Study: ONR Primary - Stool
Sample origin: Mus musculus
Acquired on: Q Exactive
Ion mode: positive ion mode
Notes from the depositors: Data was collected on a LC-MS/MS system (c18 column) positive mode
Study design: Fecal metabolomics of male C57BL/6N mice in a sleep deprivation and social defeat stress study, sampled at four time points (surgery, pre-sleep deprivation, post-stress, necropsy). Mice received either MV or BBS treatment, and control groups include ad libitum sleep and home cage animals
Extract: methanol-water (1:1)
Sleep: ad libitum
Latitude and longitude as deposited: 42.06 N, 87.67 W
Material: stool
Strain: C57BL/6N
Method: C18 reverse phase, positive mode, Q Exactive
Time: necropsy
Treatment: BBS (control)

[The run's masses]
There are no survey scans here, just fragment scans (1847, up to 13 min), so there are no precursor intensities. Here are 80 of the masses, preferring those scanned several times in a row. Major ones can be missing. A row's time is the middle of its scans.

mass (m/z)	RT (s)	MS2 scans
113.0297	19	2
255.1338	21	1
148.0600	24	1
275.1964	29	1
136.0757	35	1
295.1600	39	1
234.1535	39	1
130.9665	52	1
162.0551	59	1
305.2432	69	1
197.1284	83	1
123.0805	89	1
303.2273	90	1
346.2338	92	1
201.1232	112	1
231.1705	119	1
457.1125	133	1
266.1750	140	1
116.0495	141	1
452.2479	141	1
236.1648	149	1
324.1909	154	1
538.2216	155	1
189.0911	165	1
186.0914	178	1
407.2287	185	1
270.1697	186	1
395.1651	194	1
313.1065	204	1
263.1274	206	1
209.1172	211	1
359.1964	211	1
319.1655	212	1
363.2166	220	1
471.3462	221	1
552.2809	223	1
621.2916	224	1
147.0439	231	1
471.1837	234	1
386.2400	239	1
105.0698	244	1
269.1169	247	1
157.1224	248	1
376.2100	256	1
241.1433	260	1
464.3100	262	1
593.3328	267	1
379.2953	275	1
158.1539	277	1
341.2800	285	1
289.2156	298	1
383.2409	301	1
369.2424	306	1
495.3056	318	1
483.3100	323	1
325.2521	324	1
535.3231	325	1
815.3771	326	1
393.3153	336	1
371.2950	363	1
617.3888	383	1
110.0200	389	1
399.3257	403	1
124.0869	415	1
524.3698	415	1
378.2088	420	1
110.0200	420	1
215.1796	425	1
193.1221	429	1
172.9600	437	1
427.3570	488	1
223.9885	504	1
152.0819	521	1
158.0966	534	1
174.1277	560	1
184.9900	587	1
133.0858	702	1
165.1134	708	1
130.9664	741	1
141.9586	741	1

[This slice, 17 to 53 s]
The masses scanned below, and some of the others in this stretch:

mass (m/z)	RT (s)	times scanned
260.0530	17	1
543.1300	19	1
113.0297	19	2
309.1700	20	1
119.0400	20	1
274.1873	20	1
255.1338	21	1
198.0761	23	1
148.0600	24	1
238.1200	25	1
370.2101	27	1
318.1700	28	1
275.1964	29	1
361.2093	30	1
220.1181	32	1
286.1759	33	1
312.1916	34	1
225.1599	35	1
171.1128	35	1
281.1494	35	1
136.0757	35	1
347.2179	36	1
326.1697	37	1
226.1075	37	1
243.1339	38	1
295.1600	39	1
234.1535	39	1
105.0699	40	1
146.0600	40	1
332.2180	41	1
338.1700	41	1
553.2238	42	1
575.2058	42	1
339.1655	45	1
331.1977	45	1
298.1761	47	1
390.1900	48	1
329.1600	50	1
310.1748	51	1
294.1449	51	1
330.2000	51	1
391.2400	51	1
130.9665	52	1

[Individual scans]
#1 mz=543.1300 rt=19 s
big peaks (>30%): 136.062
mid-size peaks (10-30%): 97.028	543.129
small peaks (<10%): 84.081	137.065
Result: Tentative composition C21H28NaO15+. A better scan would help confirm this. Some main peaks are unassigned, so the spectrum may be mixed.

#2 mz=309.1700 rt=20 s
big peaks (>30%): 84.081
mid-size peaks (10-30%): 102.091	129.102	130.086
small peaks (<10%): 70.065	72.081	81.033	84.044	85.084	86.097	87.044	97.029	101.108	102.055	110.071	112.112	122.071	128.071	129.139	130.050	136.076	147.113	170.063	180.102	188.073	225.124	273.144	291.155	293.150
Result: Low-mass fragments fit 147.113 C6H15N2O2+, 136.076 C8H10NO+, 130.086 C6H12NO2+, 129.102 C6H13N2O+, 128.071 C6H10NO2+, 102.091 C5H12NO+, 84.081 C5H10N+, 72.081 C4H10N+, 70.065 C4H8N+. Commonly read as 84.081 (lysine or pipecolate immonium), though other structures fit.

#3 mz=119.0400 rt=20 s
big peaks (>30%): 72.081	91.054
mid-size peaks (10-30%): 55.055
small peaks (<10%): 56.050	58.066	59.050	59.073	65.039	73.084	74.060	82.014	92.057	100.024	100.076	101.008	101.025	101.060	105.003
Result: Low-mass fragments fit 74.060 C3H8NO+, 58.066 C3H8N+, 56.050 C3H6N+, 55.055 C4H7+.

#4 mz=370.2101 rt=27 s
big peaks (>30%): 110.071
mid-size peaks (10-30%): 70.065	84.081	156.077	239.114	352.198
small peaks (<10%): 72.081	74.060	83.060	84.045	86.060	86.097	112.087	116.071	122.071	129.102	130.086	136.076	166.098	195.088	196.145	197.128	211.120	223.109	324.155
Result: C16H28N5O5+; most likely C16H27N5O5 as [M+H]+. No structure assigned.
Peaks: 70.065: C4H8N+; 72.081: C4H10N+; 74.060: C3H8NO+; 83.060: C4H7N2+; 84.045: C4H6NO+; 84.081: C5H10N+; 86.097: C5H12N+; 110.071: C5H8N3+; 112.087: C5H10N3+; 116.071: C5H10NO2+; 129.102: C6H13N2O+; 130.086: C6H12NO2+; 136.076: C8H10NO+; 156.077: C6H10N3O2+; 166.098: C8H12N3O+; 195.088: C8H11N4O2+; 239.114: C10H15N4O3+; 352.198: C16H26N5O4+ (loss of H2O)

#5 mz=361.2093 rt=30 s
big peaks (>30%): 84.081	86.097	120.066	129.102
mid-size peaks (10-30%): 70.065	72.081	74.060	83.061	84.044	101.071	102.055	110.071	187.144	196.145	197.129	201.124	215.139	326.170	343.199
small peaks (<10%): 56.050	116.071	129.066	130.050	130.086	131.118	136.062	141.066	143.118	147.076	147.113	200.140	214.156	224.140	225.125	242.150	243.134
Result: [M+H]+ of C15H28N4O6; a weak lead is Leu-Gln-Thr, CC(C)CC(N)C(=O)NC(CCC(N)=O)C(=O)NC(C(=O)O)C(C)O or something close to it.
Peaks: 56.050: C3H6N+; 70.065: C4H8N+; 72.081: C4H10N+; 74.060: C3H8NO+; 83.061: C4H7N2+; 84.044: C4H6NO+; 84.081: C5H10N+; 86.097: C5H12N+; 101.071: C4H9N2O+; 102.055: C4H8NO2+; 110.071: C5H8N3+; 116.071: C5H10NO2+; 120.066: C4H10NO3+; 129.066: C5H9N2O2+; 129.102: C6H13N2O+; 130.050: C5H8NO3+; 130.086: C6H12NO2+; 131.118: C6H15N2O+; 141.066: C6H9N2O2+; 143.118: C7H15N2O+; 147.076: C5H11N2O3+; 147.113: C6H15N2O2+; 187.144: C9H19N2O2+; 196.145: C10H18N3O+; 197.129: C10H17N2O2+; 200.140: C9H18N3O2+; 201.124: C9H17N2O3+; 215.139: C10H19N2O3+; 224.140: C11H18N3O2+; 242.150: C11H20N3O3+; 243.134: C11H19N2O4+; 326.170: C15H24N3O5+ (loss of H2O + NH3); 343.199: C15H27N4O5+ (loss of H2O)
Chance of each structure for C15H28N4O6 [M+H]+: 0.33 Leu-Gln-Thr, CC(C)CC(N)C(=O)NC(CCC(N)=O)C(=O)NC(C(=O)O)C(C)O; 0.05 Leu-Thr-Gln, CC(C)CC(N)C(=O)NC(C(=O)NC(CCC(N)=O)C(=O)O)C(C)O; 0.05 Ile-Gln-Thr, CCC(C)C(N)C(=O)NC(CCC(N)=O)C(=O)NC(C(=O)O)C(C)O; 0.57 none of these

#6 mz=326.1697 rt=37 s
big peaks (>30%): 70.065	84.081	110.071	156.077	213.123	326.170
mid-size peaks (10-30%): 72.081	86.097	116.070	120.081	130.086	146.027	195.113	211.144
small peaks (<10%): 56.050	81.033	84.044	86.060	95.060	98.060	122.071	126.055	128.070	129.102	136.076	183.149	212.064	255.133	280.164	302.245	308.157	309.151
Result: Tentative composition C13H25N3NaO5+.
Peaks: 70.065: C4H8N+; 72.081: C4H10N+; 84.044: C4H6NO+; 84.081: C5H10N+; 86.060: C4H8NO+; 86.097: C5H12N+; 95.060: C5H7N2+; 98.060: C5H8NO+; 110.071: C5H8N3+; 116.070: C5H10NO2+; 120.081: C8H10N+; 122.071: C6H8N3+; 126.055: C6H8NO2+; 128.070: C6H10NO2+; 129.102: C6H13N2O+; 130.086: C6H12NO2+; 136.076: C8H10NO+; 156.077: C6H10N3O2+; 183.149: C10H19N2O+; 195.113: C10H15N2O2+; 211.144: C11H19N2O2+; 212.064: C6H11N3NaO4+; 213.123: C10H17N2O3+; 255.133: C10H20N2NaO4+ (loss of C3H5NO); 308.157: C13H23N3NaO4+ (loss of H2O); 326.170: C13H25N3NaO5+ (precursor)

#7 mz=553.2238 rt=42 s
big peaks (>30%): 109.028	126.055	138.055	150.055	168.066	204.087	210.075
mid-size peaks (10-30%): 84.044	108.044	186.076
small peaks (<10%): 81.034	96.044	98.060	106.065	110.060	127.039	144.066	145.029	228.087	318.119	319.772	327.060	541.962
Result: C22H37N2O14+; most likely C22H36N2O14 as [M+H]+. No structure assigned. Likely class: Organooxygen compounds.
Peaks: 81.034: C5H5O+; 84.044: C4H6NO+; 96.044: C5H6NO+; 98.060: C5H8NO+; 106.065: C7H8N+; 108.044: C6H6NO+; 109.028: C6H5O2+; 110.060: C6H8NO+; 126.055: C6H8NO2+; 127.039: C6H7O3+; 138.055: C7H8NO2+; 144.066: C6H10NO3+; 145.029: C9H5O2+; 150.055: C8H8NO2+; 168.066: C8H10NO3+; 186.076: C8H12NO4+; 204.087: C8H14NO5+; 210.075: C10H12NO4+; 228.087: C10H14NO5+; 318.119: C13H20NO8+
Chance of each structure for C22H36N2O14 [M+H]+: 0.15 COC(=O)C(C)OC1C(NC(C)=O)C(O)OC(COC(C)=O)C1OC1OC(CO)C(O)C(O)C1NC(C)=O (in silico); 0.85 none of these

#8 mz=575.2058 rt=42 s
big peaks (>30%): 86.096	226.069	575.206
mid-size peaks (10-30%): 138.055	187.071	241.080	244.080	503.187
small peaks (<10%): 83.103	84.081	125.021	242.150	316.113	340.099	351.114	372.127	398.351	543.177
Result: Elutes with scan 7, and together they fit one molecule, C22H36N2O14, as [M+H]+ there and [M+Na]+ here. So this ion is probably C22H36N2NaO14+.
Peaks: 84.081: C5H10N+; 86.096: C5H12N+; 125.021: C4H6NaO3+; 138.055: C7H8NO2+; 187.071: C7H11N2O4+; 226.069: C8H13NNaO5+; 241.080: C8H14N2NaO5+; 244.080: C8H15NNaO6+; 340.099: C13H19NNaO8+; 351.114: C10H23O13+; 372.127: C14H23NNaO9+; 503.187: C21H31N2O12+; 575.206: C22H36N2NaO14+ (precursor)

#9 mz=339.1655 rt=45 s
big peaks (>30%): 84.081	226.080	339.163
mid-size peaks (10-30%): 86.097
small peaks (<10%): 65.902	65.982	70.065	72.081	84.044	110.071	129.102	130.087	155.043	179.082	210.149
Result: Tentative composition C13H24N4NaO5+. Another ion of the same compound would help confirm this.
Peaks: 70.065: C4H8N+; 72.081: C4H10N+; 84.044: C4H6NO+; 84.081: C5H10N+; 86.097: C5H12N+; 110.071: C5H8N3+; 129.102: C6H13N2O+; 130.087: C6H12NO2+; 155.043: C4H8N2NaO3+; 179.082: C9H11N2O2+; 210.149: C12H20NO2+; 226.080: C7H13N3NaO4+; 339.163: C13H24N4NaO5+ (precursor)

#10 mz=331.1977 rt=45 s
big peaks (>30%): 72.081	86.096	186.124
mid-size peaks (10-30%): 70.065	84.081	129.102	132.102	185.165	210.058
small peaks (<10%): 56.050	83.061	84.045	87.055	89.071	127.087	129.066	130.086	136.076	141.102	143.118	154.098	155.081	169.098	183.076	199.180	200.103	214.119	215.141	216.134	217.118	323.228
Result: [M+H]+ of C14H26N4O5; a weak lead is Asn-Val-Val, CC(C)C(NC(=O)C(NC(=O)C(N)CC(N)=O)C(C)C)C(=O)O or something close to it. Likely class: Polypeptides.
Peaks: 70.065: C4H8N+; 72.081: C4H10N+; 84.045: C4H6NO+; 84.081: C5H10N+; 86.096: C5H12N+; 89.071: C3H9N2O+; 127.087: C6H11N2O+; 129.102: C6H13N2O+; 130.086: C6H12NO2+; 132.102: C6H14NO2+; 141.102: C7H13N2O+; 154.098: C7H12N3O+; 155.081: C7H11N2O2+; 169.098: C8H13N2O2+; 183.076: C8H11N2O3+; 185.165: C10H21N2O+; 186.124: C8H16N3O2+; 200.103: C8H14N3O3+; 216.134: C9H18N3O3+; 217.118: C9H17N2O4+
Chance of each structure for C14H26N4O5 [M+H]+: 0.37 Asn-Val-Val, CC(C)C(NC(=O)C(NC(=O)C(N)CC(N)=O)C(C)C)C(=O)O; 0.63 none of these

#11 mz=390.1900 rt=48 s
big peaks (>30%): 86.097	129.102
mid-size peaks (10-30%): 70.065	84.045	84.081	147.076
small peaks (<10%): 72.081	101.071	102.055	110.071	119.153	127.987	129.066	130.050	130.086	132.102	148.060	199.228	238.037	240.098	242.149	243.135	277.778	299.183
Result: Low-mass fragments fit 147.076 C5H11N2O3+, 132.102 C6H14NO2+, 130.050 C5H8NO3+, 129.102 C6H13N2O+, 129.066 C5H9N2O2+, 101.071 C4H9N2O+, 86.097 C5H12N+, 84.081 C5H10N+, 84.045 C4H6NO+, 70.065 C4H8N+. Commonly read as 86.097 (leucine or isoleucine immonium), 84.081 (lysine or pipecolate immonium), 84.045 (glutamate or glutamine fragment), though other structures fit.

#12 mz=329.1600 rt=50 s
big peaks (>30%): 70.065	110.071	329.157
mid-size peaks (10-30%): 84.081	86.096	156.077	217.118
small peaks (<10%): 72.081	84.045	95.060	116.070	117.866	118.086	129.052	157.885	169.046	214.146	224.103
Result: Tentative formulas, best first: C17H21N4O3+ 0.14. Low-mass fragments fit 156.077 C6H10N3O2+, 118.086 C5H12NO2+, 116.070 C5H10NO2+, 110.071 C5H8N3+, 95.060 C5H7N2+, 86.096 C5H12N+, 84.081 C5H10N+, 84.045 C4H6NO+, 72.081 C4H10N+, 70.065 C4H8N+. Commonly read as 110.071 (histidine immonium), 86.096 (leucine or isoleucine immonium), 84.081 (lysine or pipecolate immonium), though other structures fit.

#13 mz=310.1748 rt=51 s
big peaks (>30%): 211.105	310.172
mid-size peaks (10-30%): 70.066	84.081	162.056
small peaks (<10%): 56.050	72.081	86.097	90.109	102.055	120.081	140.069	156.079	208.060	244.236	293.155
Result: Low-mass fragments fit 120.081 C8H10N+, 102.055 C4H8NO2+, 86.097 C5H12N+, 84.081 C5H10N+, 72.081 C4H10N+, 70.066 C4H8N+, 56.050 C3H6N+. Commonly read as 84.081 (lysine or pipecolate immonium), 70.066 (proline immonium), though other structures fit.

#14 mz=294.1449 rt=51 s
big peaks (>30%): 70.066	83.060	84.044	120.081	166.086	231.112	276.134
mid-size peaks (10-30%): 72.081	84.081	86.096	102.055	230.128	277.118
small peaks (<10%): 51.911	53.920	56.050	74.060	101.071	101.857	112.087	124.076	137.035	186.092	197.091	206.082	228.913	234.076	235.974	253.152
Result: [M+H]+ of C14H19N3O4; a weak lead is Gln-Phe, NC(=O)CCC(N)C(=O)NC(Cc1ccccc1)C(=O)O or something close to it. Likely class: Carboxylic acids and derivatives.
Peaks: 70.066: C4H8N+; 72.081: C4H10N+; 74.060: C3H8NO+; 83.060: C4H7N2+; 84.044: C4H6NO+; 84.081: C5H10N+; 86.096: C5H12N+; 101.071: C4H9N2O+; 102.055: C4H8NO2+; 112.087: C5H10N3+; 120.081: C8H10N+; 124.076: C7H10NO+; 137.035: C6H5N2O2+; 166.086: C9H12NO2+; 186.092: C12H12NO+; 206.082: C11H12NO3+ (loss of C3H8N2O); 230.128: C13H16N3O+ (loss of CH2O2 + H2O); 231.112: C13H15N2O2+ (loss of CH5NO2); 234.076: C12H12NO4+ (loss of C2H8N2); 276.134: C14H18N3O3+ (loss of H2O); 277.118: C14H17N2O4+ (loss of NH3)

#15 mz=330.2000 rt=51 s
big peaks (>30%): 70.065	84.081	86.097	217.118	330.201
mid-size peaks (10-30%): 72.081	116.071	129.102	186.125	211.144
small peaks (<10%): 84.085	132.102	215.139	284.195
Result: C15H28N3O5+; most likely C15H27N3O5 as [M+H]+. No structure assigned.
Peaks: 70.065: C4H8N+; 72.081: C4H10N+; 84.081: C5H10N+; 86.097: C5H12N+; 116.071: C5H10NO2+; 129.102: C6H13N2O+; 132.102: C6H14NO2+; 186.125: C8H16N3O2+; 211.144: C11H19N2O2+; 215.139: C10H19N2O3+; 217.118: C9H17N2O4+; 330.201: C15H28N3O5+ (precursor)
Chance of each structure for C15H27N3O5 [M+H]+: 0.07 Ile-Pro-Thr, CCC(C)C(N)C(=O)N1CCCC1C(=O)NC(C(=O)O)C(C)O; 0.03 Leu-Pro-Thr, CC(C)CC(N)C(=O)N1CCCC1C(=O)NC(C(=O)O)C(C)O; 0.90 none of these

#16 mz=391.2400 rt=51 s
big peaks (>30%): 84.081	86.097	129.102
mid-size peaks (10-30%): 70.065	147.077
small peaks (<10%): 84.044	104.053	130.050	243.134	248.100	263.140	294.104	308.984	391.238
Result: Low-mass fragments fit 147.077 C5H11N2O3+, 130.050 C5H8NO3+, 129.102 C6H13N2O+, 86.097 C5H12N+, 84.081 C5H10N+, 84.044 C4H6NO+, 70.065 C4H8N+. Commonly read as 86.097 (leucine or isoleucine immonium), 84.081 (lysine or pipecolate immonium), though other structures fit.

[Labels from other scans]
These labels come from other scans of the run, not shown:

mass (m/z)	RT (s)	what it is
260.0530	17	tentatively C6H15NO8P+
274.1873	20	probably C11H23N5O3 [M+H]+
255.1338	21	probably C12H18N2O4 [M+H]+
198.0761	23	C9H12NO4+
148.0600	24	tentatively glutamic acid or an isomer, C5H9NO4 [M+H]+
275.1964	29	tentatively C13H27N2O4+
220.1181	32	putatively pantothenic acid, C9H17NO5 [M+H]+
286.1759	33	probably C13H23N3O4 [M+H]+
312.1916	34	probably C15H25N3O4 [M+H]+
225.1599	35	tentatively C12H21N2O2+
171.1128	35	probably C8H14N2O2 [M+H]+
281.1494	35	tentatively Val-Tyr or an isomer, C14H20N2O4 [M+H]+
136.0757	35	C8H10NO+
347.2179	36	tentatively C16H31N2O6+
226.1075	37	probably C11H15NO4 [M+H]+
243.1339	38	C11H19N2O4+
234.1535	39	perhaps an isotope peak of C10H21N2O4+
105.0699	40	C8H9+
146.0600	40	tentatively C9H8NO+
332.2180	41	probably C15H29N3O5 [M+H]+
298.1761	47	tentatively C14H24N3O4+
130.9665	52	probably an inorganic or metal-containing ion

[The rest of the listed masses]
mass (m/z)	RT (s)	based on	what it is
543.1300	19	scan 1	tentatively C21H28NaO15+ (the spectrum may be mixed)
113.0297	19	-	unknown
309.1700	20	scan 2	unknown
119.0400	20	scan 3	unknown
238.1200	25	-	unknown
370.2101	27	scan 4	probably C16H27N5O5 [M+H]+
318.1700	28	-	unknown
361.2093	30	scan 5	tentatively Leu-Gln-Thr or an isomer, C15H28N4O6 [M+H]+
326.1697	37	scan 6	tentatively C13H25N3NaO5+
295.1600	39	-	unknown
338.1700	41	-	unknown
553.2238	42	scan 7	probably C22H36N2O14 [M+H]+
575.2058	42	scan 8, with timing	probably [M+Na]+ of the molecule that gives 553.2238 (C22H36N2O14)
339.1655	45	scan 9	tentatively C13H24N4NaO5+
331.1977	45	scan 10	tentatively Asn-Val-Val or an isomer, C14H26N4O5 [M+H]+
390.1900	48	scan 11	unknown
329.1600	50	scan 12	unknown
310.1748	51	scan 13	unknown
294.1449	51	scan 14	tentatively Gln-Phe or an isomer, C14H19N3O4 [M+H]+
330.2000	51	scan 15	probably C15H27N3O5 [M+H]+
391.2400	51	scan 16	unknown

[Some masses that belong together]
- At 42 s, 2 masses probably come from one molecule, C22H36N2O14: 553.2238 [M+H]+ and 575.2058 [M+Na]+.